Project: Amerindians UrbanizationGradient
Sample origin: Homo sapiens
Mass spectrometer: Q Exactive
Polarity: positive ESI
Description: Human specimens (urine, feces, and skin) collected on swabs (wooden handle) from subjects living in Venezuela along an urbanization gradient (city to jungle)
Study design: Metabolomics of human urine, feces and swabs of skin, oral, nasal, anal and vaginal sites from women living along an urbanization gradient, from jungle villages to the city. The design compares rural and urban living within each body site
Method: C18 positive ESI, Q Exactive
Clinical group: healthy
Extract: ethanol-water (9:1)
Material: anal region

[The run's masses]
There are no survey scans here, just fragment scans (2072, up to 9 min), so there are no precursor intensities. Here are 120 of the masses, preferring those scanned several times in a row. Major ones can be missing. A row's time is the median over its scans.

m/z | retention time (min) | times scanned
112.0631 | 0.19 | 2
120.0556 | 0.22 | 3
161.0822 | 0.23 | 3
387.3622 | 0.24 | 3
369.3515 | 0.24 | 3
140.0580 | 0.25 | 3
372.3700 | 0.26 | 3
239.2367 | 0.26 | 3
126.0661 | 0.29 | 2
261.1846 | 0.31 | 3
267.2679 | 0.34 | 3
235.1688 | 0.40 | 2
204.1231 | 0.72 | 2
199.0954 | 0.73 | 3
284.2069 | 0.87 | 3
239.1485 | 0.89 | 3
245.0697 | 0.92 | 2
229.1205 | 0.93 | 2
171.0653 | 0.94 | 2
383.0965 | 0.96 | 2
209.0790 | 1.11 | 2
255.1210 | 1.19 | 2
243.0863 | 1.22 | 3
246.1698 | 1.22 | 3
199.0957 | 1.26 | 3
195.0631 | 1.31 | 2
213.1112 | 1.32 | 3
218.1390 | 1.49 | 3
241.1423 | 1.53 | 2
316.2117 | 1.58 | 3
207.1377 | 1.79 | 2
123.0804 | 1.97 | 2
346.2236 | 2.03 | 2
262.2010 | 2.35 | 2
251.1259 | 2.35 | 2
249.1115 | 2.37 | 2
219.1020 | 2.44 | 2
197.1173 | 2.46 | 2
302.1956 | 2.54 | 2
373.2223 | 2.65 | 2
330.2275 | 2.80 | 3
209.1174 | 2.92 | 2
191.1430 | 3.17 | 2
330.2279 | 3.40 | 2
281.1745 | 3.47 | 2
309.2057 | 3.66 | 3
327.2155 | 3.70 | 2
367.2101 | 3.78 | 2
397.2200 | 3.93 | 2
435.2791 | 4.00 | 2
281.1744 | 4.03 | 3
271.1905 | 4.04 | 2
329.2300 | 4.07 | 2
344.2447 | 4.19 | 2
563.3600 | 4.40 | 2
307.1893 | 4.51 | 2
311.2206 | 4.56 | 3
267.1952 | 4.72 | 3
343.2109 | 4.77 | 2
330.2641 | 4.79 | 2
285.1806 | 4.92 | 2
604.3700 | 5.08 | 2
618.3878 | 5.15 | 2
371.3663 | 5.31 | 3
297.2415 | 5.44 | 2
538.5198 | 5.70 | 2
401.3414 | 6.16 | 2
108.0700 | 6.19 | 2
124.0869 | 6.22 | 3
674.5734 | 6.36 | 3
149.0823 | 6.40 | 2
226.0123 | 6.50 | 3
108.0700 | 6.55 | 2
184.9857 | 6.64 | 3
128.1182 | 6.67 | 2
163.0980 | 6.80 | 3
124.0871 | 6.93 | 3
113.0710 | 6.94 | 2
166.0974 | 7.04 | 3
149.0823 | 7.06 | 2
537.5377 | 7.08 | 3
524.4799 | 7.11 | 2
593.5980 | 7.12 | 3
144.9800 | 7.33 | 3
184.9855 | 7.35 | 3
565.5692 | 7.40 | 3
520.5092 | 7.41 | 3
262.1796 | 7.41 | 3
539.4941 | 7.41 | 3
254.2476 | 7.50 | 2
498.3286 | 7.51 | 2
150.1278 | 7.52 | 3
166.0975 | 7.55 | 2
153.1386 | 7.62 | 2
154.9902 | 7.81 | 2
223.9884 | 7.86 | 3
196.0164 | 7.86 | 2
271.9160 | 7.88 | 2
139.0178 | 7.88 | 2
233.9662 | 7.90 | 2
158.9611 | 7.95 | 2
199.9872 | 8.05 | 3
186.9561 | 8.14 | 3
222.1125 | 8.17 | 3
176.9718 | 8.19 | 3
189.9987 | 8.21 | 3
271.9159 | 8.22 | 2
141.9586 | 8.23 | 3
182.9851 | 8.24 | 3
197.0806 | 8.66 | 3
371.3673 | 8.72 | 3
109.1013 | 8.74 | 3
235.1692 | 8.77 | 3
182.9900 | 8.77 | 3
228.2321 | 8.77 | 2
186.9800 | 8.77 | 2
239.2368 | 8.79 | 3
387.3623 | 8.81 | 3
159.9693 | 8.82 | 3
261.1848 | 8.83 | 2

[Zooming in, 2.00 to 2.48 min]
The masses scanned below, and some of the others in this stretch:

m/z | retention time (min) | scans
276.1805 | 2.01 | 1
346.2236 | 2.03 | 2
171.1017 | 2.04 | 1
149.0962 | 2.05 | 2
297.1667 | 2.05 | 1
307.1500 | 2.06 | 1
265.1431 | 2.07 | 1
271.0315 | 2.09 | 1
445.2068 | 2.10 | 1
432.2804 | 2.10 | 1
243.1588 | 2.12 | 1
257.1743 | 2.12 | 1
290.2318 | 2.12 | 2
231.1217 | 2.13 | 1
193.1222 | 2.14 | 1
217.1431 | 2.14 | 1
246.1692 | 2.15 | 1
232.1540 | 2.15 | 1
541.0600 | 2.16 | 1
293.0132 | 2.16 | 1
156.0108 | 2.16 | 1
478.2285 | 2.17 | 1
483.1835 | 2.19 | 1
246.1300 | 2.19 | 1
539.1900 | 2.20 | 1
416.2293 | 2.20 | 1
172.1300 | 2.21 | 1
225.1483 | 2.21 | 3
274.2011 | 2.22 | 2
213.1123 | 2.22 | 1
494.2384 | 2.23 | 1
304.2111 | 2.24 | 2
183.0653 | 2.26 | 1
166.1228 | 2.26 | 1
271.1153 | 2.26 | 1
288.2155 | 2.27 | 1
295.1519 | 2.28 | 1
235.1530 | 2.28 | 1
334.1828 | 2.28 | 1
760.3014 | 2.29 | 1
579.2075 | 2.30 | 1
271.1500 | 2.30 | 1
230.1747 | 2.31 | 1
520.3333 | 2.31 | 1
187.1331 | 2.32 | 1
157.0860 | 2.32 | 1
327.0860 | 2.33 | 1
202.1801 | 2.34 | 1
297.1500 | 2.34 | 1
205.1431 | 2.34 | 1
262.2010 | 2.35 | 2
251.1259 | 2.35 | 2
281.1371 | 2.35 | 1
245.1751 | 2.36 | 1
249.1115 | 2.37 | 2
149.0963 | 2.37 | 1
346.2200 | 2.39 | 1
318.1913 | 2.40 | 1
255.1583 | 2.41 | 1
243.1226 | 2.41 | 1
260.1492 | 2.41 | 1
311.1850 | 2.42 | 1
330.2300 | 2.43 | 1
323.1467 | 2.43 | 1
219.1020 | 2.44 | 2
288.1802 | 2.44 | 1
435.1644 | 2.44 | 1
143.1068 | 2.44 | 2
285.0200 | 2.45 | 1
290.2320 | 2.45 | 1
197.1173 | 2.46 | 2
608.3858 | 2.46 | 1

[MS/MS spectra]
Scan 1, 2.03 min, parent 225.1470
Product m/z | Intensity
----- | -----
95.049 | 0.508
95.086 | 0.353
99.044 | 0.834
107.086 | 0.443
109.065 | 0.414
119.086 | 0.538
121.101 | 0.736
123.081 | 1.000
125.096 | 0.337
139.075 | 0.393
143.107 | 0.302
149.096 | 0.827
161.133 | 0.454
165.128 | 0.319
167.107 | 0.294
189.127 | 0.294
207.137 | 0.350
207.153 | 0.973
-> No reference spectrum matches. Formula: undetermined. Losses from the precursor: H2O to 207.137. Small ions: 161.133 C12H17+, 119.086 C9H11+, 107.086 C8H11+, 95.086 C7H11+.

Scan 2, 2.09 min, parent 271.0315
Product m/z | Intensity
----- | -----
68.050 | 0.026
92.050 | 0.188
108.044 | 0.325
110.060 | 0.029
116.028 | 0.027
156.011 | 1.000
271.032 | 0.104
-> [M+H]+, C9H10N4O2S2, Cc1nnc(NS(=O)(=O)c2ccc(N)cc2)s1, sulfamethizole [level 2].
Peaks:
92.050 C6H6N+ (*c1ccc(N)cc1)
108.044 C6H6NO+ loss of C3H5N3OS2
110.060 C6H8NO+ loss of C3H3N3OS2
116.028 C3H6N3S+ loss of C6H5NO2S
156.011 C6H6NO2S+ (*S(=O)(=O)c1ccc(N)cc1)
271.032 precursor

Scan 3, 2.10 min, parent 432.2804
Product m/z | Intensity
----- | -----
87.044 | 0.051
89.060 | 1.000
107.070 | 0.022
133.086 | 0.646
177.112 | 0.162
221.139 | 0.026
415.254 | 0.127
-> [M+NH4]+ of C18H38O10, probably Nonaethylene glycol, OCCOCCOCCOCCOCCOCCOCCOCCOCCO. Likely class: Organooxygen compounds.
Ranked candidates for C18H38O10 [M+NH4]+:
0.88 Nonaethylene glycol, OCCOCCOCCOCCOCCOCCOCCOCCOCCO
0.12 not listed
Peaks:
87.044 C4H7O2+
89.060 C4H9O2+ (*CCOCCO)
177.112 C8H17O4+ (*CCOCCOCCOCCO)
415.254 C18H39O10+ loss of NH3

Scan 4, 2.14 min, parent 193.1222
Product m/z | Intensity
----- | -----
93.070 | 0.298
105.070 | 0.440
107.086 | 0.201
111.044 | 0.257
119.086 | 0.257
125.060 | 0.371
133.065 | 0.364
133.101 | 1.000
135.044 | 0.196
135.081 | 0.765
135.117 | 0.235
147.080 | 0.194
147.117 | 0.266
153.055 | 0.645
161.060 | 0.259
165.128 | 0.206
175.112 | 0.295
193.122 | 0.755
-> Likely formula C12H16O2 ([M+H]+, ion C12H17O2+).
Peaks:
93.070 C7H9+ loss of C5H8O2
105.070 C8H9+ loss of C4H8O2
107.086 C8H11+ loss of C4H6O2
111.044 C6H7O2+ loss of C6H10
119.086 C9H11+ loss of C3H6O2
125.060 C7H9O2+ loss of C5H8
133.065 C9H9O+ loss of C3H8O
135.044 C8H7O2+ loss of C4H10
135.081 C9H11O+ loss of C3H6O
135.117 C10H15+ loss of C2H2O2
147.080 C10H11O+ loss of C2H6O
147.117 C11H15+ loss of CH2O2
165.128 C11H17O+ loss of CO
175.112 C12H15O+ loss of H2O
193.122 precursor

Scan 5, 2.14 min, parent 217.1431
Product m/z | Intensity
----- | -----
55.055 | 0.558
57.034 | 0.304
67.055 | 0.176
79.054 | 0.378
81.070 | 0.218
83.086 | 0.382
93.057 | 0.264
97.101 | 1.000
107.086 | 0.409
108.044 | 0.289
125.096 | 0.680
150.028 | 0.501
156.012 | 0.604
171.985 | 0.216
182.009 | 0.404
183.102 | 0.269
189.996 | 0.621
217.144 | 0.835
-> A weak lead: MG 8:1, C11H20O4, [M+H]+.
Peaks:
55.055 C4H7+ loss of C7H14O4
57.034 C3H5O+ loss of C8H16O3
67.055 C5H7+ loss of C6H14O4
79.054 C6H7+
81.070 C6H9+ loss of C5H12O4
83.086 C6H11+ loss of C5H10O4
97.101 C7H13+ loss of C4H8O4
107.086 C8H11+
183.102 C10H15O3+
217.144 precursor

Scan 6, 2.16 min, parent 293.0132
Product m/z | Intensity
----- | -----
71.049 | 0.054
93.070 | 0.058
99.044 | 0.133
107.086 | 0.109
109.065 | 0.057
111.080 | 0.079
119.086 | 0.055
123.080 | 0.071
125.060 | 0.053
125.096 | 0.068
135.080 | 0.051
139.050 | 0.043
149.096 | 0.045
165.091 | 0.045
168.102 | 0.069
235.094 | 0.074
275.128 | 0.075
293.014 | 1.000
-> Appears at about the same time as scan 2, and together they fit one molecule, C9H10N4O2S2, as [M+H]+ there and [M+Na]+ here. The ion is then C9H10N4NaO2S2+.

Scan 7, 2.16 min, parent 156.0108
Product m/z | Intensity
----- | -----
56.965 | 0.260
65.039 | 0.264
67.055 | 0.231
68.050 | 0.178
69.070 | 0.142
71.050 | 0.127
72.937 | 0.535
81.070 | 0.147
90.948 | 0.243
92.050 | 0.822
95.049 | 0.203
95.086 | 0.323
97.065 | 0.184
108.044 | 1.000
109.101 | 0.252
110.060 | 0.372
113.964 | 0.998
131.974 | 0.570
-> Likely formula C6H5NO2S ([M+H]+, ion C6H6NO2S+). Much of the strong signal is not assigned to this ion.

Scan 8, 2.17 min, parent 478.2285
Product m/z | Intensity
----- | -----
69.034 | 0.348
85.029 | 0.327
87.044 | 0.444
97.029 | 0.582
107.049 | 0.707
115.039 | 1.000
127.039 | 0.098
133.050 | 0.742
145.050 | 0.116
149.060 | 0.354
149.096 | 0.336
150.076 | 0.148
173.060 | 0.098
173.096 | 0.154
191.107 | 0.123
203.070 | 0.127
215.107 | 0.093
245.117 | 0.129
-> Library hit: CC(CCc1ccc(O)cc1)OC1OC(COC2OCC(O)(CO)C2O)C(O)C(O)C1O; C21H32O11; [M+NH4]+. No standard was run, so an isomer is possible.
Peaks:
69.034 C4H5O+
85.029 C4H5O2+
87.044 C4H7O2+
97.029 C5H5O2+
107.049 C7H7O+
115.039 C5H7O3+
127.039 C6H7O3+
133.050 C5H9O4+
145.050 C6H9O4+
149.060 C9H9O2+
149.096 C10H13O+
150.076 C5H12NO4+
173.060 C11H9O2+
173.096 C12H13O+
191.107 C12H15O2+
203.070 C12H11O3+
215.107 C14H15O2+
245.117 C15H17O3+

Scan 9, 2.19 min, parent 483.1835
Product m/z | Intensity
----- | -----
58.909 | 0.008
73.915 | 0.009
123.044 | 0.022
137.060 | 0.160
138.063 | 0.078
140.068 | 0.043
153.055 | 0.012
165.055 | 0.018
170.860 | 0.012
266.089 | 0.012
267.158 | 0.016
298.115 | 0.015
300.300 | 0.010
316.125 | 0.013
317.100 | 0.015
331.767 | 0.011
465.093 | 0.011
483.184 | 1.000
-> Elutes with scan 8, and together they fit one molecule, C21H32O11, as [M+NH4]+ there and [M+Na]+ here. The ion is then C21H32NaO11+.
Peaks:
123.044 C7H7O2+
137.060 C8H9O2+
153.055 C8H9O3+
165.055 C9H9O3+
267.158 C13H24NaO4+
317.100 C15H18NaO6+ loss of C6H14O5
483.184 precursor

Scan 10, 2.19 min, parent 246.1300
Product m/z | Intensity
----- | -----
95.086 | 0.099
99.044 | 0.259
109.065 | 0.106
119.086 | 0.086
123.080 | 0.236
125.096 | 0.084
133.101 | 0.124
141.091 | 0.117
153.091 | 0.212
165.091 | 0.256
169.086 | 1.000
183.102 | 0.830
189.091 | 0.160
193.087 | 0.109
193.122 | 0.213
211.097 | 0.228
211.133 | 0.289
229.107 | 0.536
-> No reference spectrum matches. Formula: undetermined. Small ions: 119.086 C9H11+, 95.086 C7H11+.

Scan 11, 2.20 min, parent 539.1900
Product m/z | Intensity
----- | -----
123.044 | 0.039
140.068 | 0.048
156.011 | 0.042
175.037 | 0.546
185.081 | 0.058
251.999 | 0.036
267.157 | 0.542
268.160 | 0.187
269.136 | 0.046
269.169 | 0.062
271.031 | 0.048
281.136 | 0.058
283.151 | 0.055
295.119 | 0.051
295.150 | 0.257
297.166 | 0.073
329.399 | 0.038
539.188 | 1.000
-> Best ion formula, uncertain: C27H32NaO10+. Another ion of the same compound would help confirm this.
Peaks:
123.044 C7H7O2+
175.037 C8H8NaO3+
185.081 C9H13O4+
267.157 C13H24NaO4+
269.136 C12H22NaO5+
281.136 C13H22NaO5+
283.151 C13H24NaO5+
295.119 C15H19O6+
295.150 C23H19+
539.188 precursor

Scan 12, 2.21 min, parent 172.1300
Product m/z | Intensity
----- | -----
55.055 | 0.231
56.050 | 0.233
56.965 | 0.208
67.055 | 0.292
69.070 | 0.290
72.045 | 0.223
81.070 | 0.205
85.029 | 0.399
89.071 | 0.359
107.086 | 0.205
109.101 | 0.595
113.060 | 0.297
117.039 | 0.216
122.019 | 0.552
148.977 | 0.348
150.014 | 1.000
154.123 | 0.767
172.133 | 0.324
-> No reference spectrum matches. Formula: undetermined.

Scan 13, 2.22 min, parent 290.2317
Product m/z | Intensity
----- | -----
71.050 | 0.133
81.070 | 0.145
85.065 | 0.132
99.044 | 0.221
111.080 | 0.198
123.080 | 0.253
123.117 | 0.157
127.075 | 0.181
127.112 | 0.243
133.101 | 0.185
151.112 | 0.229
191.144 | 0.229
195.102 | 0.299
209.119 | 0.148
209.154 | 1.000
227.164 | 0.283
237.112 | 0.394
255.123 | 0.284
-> Best ion formula, uncertain: C15H32NO4+.
Peaks:
71.050 C4H7O+
81.070 C6H9+
85.065 C5H9O+
99.044 C5H7O2+
111.080 C7H11O+
123.117 C9H15+
127.075 C7H11O2+
127.112 C8H15O+ loss of C7H17NO3
151.112 C10H15O+
191.144 C13H19O+
209.154 C13H21O2+
227.164 C13H23O3+

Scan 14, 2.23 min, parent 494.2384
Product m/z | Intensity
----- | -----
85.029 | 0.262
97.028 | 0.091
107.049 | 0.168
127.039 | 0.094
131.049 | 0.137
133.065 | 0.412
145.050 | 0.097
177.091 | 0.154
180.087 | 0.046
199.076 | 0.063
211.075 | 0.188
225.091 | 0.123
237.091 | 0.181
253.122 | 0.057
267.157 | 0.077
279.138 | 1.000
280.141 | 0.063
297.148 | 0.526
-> Likely formula C25H32O9 ([M+NH4]+, ion C25H36NO9+).
Peaks:
85.029 C4H5O2+
97.028 C5H5O2+
107.049 C7H7O+
127.039 C6H7O3+
131.049 C9H7O+
133.065 C9H9O+
145.050 C6H9O4+
177.091 C11H13O2+
180.087 C6H14NO5+
199.076 C13H11O2+
211.075 C14H11O2+
225.091 C15H13O2+
237.091 C16H13O2+
253.122 C17H17O2+
297.148 C19H21O3+ loss of C6H15NO6

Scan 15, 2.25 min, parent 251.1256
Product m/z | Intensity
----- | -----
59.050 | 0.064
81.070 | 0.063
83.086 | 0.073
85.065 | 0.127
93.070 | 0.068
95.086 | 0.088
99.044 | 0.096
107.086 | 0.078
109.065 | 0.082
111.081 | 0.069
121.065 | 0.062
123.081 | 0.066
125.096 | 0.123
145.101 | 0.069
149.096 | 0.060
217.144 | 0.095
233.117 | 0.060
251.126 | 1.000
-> A weak lead: FA 12:2;O2, C12H20O4, [M+Na]+. A better scan would help confirm this.
Peaks:
59.050 C3H7O+ loss of C9H13NaO3
81.070 C6H9+ loss of C6H11NaO4
83.086 C6H11+ loss of C6H9NaO4
85.065 C5H9O+ loss of C7H11NaO3
93.070 C7H9+ loss of C5H11NaO4
95.086 C7H11+ loss of C5H9NaO4
99.044 C5H7O2+ loss of C7H13NaO2
107.086 C8H11+ loss of C4H9NaO4
109.065 C7H9O+ loss of C5H11NaO3
111.081 C7H11O+ loss of C5H9NaO3
121.065 C8H9O+
145.101 C11H13+
149.096 C10H13O+
251.126 precursor

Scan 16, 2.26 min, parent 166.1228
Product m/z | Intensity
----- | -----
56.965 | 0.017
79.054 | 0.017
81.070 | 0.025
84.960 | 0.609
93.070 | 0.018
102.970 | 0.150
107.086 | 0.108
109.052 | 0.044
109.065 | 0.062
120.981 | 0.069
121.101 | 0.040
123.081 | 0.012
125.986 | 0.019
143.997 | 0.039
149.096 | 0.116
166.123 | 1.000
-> The ion is C10H16NO+.

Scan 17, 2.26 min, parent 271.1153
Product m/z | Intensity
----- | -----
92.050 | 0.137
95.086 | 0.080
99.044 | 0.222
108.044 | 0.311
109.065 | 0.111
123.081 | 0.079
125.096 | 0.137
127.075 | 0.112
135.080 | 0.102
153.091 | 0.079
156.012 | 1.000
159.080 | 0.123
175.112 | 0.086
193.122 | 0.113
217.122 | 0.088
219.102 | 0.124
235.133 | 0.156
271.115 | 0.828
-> Best ion formula, uncertain: C11H20NaO6+. Another ion of the same compound would help confirm this. Much of the strong signal is not assigned to this ion.

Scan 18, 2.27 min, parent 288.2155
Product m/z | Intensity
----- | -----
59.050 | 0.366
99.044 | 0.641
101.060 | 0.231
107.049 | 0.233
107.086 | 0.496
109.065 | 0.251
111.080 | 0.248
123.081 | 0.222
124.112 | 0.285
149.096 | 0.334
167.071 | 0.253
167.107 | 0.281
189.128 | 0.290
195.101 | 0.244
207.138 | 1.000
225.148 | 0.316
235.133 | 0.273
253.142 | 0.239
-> Best ion formula, uncertain: C15H30NO4+. A better scan would help confirm this.
Peaks:
59.050 C3H7O+
99.044 C5H7O2+ loss of C10H23NO2
101.060 C5H9O2+ loss of C10H21NO2
107.049 C7H7O+
107.086 C8H11+
109.065 C7H9O+
111.080 C7H11O+ loss of C8H19NO3
149.096 C10H13O+
189.128 C13H17O+
207.138 C13H19O2+
225.148 C13H21O3+

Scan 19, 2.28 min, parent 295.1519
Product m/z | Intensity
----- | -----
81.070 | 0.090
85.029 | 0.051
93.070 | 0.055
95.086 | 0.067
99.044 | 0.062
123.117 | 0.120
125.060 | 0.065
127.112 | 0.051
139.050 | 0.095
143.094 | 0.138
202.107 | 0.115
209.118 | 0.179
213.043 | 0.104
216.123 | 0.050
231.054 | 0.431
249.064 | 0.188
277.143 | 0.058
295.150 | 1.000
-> Likely formula C14H24O5 ([M+Na]+, ion C14H24NaO5+).

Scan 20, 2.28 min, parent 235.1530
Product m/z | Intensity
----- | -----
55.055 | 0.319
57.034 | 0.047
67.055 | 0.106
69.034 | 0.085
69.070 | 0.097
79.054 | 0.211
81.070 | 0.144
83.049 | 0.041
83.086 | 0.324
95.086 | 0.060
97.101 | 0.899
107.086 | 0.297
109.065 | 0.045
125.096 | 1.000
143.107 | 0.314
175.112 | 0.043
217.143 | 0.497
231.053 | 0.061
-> A weak lead: MG 8:0;O, C11H22O5, [M+H]+.
Peaks:
55.055 C4H7+ loss of C7H16O5
57.034 C3H5O+ loss of C8H18O4
67.055 C5H7+
69.034 C4H5O+
69.070 C5H9+ loss of C6H14O5
79.054 C6H7+
81.070 C6H9+
83.049 C5H7O+
83.086 C6H11+ loss of C5H12O5
95.086 C7H11+
97.101 C7H13+ loss of C4H10O5
107.086 C8H11+
109.065 C7H9O+
143.107 C8H15O2+ loss of C3H8O3
217.143 C11H21O4+ loss of H2O

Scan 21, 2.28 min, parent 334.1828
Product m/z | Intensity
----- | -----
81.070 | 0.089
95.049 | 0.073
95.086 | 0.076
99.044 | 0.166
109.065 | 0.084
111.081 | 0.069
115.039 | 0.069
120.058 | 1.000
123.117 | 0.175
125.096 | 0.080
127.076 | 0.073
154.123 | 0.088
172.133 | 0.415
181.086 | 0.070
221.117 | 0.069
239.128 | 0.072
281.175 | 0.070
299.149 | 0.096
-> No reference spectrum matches. Formula: undetermined. Small ions: 127.076 C7H11O2+, 123.117 C9H15+, 115.039 C5H7O3+, 111.081 C7H11O+, 109.065 C7H9O+, 95.086 C7H11+, 95.049 C6H7O+, 81.070 C6H9+.

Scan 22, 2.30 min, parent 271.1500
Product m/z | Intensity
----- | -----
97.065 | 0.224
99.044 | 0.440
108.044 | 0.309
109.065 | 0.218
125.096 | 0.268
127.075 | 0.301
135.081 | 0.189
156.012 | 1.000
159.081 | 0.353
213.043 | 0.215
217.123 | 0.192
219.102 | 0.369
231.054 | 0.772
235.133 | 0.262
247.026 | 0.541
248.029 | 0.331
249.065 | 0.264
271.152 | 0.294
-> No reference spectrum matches. Formula: undetermined.

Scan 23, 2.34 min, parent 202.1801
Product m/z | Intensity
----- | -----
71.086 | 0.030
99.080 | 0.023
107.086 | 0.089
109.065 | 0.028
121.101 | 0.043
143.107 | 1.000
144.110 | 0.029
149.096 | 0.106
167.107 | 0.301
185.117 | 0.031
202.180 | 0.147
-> [M]+ of C11H24NO2, probably Hexanoylcholine, CCCCCC(=O)OCC[N+](C)(C)C.
Ranked candidates for C11H24NO2 [M]+:
0.72 Hexanoylcholine, CCCCCC(=O)OCC[N+](C)(C)C
0.28 not listed
Peaks:
107.086 C8H11+
143.107 C8H15O2+ (*CCOC(=O)CCCCC)
202.180 precursor

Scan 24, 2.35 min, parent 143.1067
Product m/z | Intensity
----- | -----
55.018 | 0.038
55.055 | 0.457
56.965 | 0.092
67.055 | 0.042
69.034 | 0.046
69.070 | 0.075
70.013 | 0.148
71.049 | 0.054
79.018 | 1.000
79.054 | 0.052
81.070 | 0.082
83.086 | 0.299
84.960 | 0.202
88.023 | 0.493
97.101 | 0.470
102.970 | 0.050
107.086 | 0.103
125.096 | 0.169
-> Likely formula C8H14O2 ([M+H]+, ion C8H15O2+). Much of the strong signal is not assigned to this ion.

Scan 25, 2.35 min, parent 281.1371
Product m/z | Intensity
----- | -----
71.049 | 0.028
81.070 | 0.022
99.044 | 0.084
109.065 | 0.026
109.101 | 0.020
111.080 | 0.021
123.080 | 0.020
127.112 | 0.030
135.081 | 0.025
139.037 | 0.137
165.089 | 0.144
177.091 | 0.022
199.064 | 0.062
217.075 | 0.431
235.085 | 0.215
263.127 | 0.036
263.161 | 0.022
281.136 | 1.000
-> Best ion formula, uncertain: C13H22NaO5+. Another ion of the same compound would help confirm this.

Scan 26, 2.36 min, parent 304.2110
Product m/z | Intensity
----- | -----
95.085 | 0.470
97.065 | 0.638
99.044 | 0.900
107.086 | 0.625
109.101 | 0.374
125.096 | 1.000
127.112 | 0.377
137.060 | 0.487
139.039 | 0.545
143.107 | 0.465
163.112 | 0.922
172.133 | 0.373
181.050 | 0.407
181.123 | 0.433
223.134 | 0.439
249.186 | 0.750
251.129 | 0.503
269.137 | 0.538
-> A weak lead: CAR 8:0;O, C15H29NO5, [M+H]+. A better scan would help confirm this.
Peaks:
95.085 C7H11+
97.065 C6H9O+
99.044 C5H7O2+
107.086 C8H11+
109.101 C8H13+ loss of C7H17NO5
127.112 C8H15O+ loss of C7H15NO4
137.060 C8H9O2+
139.039 C7H7O3+
143.107 C8H15O2+ loss of C7H15NO3
163.112 C11H15O+
172.133 C9H18NO2+ loss of C6H12O3
223.134 C13H19O3+

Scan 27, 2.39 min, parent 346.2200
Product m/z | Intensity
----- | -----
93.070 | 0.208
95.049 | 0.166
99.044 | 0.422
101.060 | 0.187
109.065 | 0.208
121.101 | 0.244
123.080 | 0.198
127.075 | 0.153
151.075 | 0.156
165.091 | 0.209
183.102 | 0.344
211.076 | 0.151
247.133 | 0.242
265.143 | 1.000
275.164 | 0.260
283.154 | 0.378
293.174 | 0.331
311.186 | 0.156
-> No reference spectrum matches. Formula: undetermined. Small ions: 93.070 C7H9+.

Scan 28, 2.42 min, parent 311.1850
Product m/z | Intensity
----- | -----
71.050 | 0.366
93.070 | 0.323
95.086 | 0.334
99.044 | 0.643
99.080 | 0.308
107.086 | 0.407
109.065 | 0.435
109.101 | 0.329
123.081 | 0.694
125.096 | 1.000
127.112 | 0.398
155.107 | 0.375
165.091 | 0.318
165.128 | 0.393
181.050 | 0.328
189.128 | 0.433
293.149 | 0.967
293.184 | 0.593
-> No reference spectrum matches. Formula: undetermined. Losses from the precursor: C6H10O4 to 165.128. Small ions: 127.112 C8H15O+, 109.101 C8H13+, 107.086 C8H11+, 95.086 C7H11+, 93.070 C7H9+, 71.050 C4H7O+.

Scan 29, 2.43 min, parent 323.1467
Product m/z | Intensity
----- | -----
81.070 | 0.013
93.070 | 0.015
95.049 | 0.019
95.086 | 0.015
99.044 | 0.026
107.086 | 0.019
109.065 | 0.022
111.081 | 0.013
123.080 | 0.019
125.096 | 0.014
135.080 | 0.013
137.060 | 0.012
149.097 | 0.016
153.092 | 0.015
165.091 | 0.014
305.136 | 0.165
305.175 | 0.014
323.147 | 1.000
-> Likely formula C15H24O6 ([M+Na]+, ion C15H24NaO6+).
Peaks:
81.070 C6H9+
93.070 C7H9+
95.049 C6H7O+
95.086 C7H11+
99.044 C5H7O2+
107.086 C8H11+
109.065 C7H9O+
111.081 C7H11O+
135.080 C9H11O+ loss of C6H13NaO5
137.060 C8H9O2+ loss of C7H15NaO4
149.097 C10H13O+ loss of C5H11NaO5
153.092 C9H13O2+ loss of C6H11NaO4
165.091 C10H13O2+ loss of C5H11NaO4
305.136 C15H22NaO5+ loss of H2O
323.147 precursor

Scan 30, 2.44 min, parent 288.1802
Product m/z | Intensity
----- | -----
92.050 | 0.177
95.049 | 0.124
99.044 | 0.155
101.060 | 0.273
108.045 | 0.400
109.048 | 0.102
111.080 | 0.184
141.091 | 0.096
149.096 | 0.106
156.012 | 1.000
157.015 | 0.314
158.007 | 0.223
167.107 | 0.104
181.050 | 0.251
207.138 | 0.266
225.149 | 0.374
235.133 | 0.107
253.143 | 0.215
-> Likely formula C14H25NO5 ([M+H]+, ion C14H26NO5+). Likely class: Carboxylic acids and derivatives. A better scan would help confirm this.
Peaks:
92.050 C6H6N+
95.049 C6H7O+ loss of C8H19NO4
99.044 C5H7O2+ loss of C9H19NO3
101.060 C5H9O2+ loss of C9H17NO3
108.045 C6H6NO+
111.080 C7H11O+ loss of C7H15NO4
141.091 C8H13O2+ loss of C6H13NO3
149.096 C10H13O+
167.107 C10H15O2+ loss of C4H11NO3
207.138 C13H19O2+
225.149 C13H21O3+ loss of CH5NO2
235.133 C14H19O3+ loss of 2 H2O + NH3
253.143 C14H21O4+ loss of H2O + NH3

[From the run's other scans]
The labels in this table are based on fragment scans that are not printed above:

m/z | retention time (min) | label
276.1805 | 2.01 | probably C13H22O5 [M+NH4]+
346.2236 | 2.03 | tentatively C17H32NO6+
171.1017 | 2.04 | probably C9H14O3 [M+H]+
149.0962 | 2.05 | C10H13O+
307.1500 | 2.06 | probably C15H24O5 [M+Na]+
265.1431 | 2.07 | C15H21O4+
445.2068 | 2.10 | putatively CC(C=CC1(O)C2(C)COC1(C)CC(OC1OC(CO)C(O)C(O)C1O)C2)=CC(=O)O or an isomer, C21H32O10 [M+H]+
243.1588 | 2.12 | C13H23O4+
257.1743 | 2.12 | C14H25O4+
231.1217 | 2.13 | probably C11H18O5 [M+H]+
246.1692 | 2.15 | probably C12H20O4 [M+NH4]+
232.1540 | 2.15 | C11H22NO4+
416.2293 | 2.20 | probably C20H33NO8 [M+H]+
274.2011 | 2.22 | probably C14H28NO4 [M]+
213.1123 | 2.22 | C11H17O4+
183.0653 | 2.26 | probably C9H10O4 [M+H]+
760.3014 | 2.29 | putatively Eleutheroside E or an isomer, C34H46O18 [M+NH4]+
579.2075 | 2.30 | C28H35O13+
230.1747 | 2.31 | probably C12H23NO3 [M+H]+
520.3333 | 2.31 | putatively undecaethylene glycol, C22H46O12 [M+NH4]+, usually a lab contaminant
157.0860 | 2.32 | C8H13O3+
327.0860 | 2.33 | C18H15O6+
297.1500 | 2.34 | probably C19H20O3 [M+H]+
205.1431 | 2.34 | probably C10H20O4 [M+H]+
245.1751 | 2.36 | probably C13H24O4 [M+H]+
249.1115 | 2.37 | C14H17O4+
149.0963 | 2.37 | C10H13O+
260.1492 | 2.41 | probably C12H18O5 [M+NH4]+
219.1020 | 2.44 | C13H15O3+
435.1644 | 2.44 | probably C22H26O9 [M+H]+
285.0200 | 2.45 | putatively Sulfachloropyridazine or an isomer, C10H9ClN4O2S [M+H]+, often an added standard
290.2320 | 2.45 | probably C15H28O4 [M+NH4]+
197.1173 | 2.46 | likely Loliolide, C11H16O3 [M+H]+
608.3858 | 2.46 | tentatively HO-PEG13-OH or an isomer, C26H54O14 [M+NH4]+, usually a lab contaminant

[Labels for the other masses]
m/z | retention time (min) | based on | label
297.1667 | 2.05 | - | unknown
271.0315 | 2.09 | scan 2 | putatively sulfamethizole, C9H10N4O2S2 [M+H]+, often an added standard
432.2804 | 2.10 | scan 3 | likely Nonaethylene glycol, C18H38O10 [M+NH4]+, usually a lab contaminant
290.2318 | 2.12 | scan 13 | tentatively C15H32NO4+
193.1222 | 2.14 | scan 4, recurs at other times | probably C12H16O2 [M+H]+ (perhaps background, or a peak's tail)
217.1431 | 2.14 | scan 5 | tentatively MG 8:1, C11H20O4 [M+H]+
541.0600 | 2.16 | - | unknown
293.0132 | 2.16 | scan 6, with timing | probably [M+Na]+ of the molecule that gives 271.0315 (putatively sulfamethizole), often an added standard
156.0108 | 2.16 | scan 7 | probably C6H5NO2S [M+H]+ (the spectrum may be mixed)
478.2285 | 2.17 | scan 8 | putatively CC(CCc1ccc(O)cc1)OC1OC(COC2OCC(O)(CO)C2O)C(O)C(O)C1O or an isomer, C21H32O11 [M+NH4]+
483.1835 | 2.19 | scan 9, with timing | probably [M+Na]+ of the molecule that gives 478.2285 (C21H32O11)
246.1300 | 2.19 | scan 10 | unknown
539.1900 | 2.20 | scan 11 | tentatively C27H32NaO10+
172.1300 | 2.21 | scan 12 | unknown
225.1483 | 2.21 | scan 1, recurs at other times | unknown (perhaps background, or a peak's tail)
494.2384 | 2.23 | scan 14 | probably C25H32O9 [M+NH4]+
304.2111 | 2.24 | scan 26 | tentatively CAR 8:0;O, C15H29NO5 [M+H]+
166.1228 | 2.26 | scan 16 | probably C10H16NO+
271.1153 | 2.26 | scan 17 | tentatively C11H20NaO6+ (the spectrum may be mixed)
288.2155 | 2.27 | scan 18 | tentatively C15H30NO4+
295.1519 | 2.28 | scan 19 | probably C14H24O5 [M+Na]+
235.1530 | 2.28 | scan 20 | tentatively MG 8:0;O, C11H22O5 [M+H]+
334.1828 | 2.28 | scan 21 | unknown
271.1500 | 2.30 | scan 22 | unknown
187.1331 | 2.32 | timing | probably [M+H-H2O]+ of the molecule that gives 205.1431 (C10H20O4)
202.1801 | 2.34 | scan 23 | likely Hexanoylcholine, C11H24NO2 [M]+
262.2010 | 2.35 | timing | probably [M+NH4]+ of the molecule that gives 245.1751 (C13H24O4)
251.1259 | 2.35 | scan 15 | tentatively FA 12:2;O2, C12H20O4 [M+Na]+
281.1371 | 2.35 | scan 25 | tentatively C13H22NaO5+
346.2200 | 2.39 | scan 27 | unknown
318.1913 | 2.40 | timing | probably [M+NH4]+ of the molecule that gives 323.1467 (C15H24O6)
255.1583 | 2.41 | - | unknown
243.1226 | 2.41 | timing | probably [M+H]+ of the molecule that gives 260.1492 (C12H18O5)
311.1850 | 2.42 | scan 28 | unknown
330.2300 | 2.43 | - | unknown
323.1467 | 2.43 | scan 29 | probably C15H24O6 [M+Na]+
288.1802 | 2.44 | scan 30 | probably C14H25NO5 [M+H]+
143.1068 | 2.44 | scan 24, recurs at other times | probably C8H14O2 [M+H]+ (the spectrum may be mixed) (perhaps background, or a peak's tail)

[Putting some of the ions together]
- At 2.09 min, 2 masses probably come from one molecule, putatively sulfamethizole (C9H10N4O2S2), often an added standard: 271.0315 [M+H]+ and 293.0132 [M+Na]+.
- At 2.17 min, 2 masses probably come from one molecule, putatively CC(CCc1ccc(O)cc1)OC1OC(COC2OCC(O)(CO)C2O)C(O)C(O)C1O or an isomer (C21H32O11): 478.2285 [M+NH4]+ and 483.1835 [M+Na]+.
- At 2.34 min, 2 masses probably come from one molecule, C10H20O4: 205.1431 [M+H]+ and 187.1331 [M+H-H2O]+.
- At 2.36 min, 2 masses probably come from one molecule, C13H24O4: 245.1751 [M+H]+ and 262.2010 [M+NH4]+.
- At 2.41 min, 2 masses probably come from one molecule, C12H18O5: 260.1492 [M+NH4]+ and 243.1226 [M+H]+.
- At 2.43 min, 2 masses probably come from one molecule, C15H24O6: 323.1467 [M+Na]+ and 318.1913 [M+NH4]+.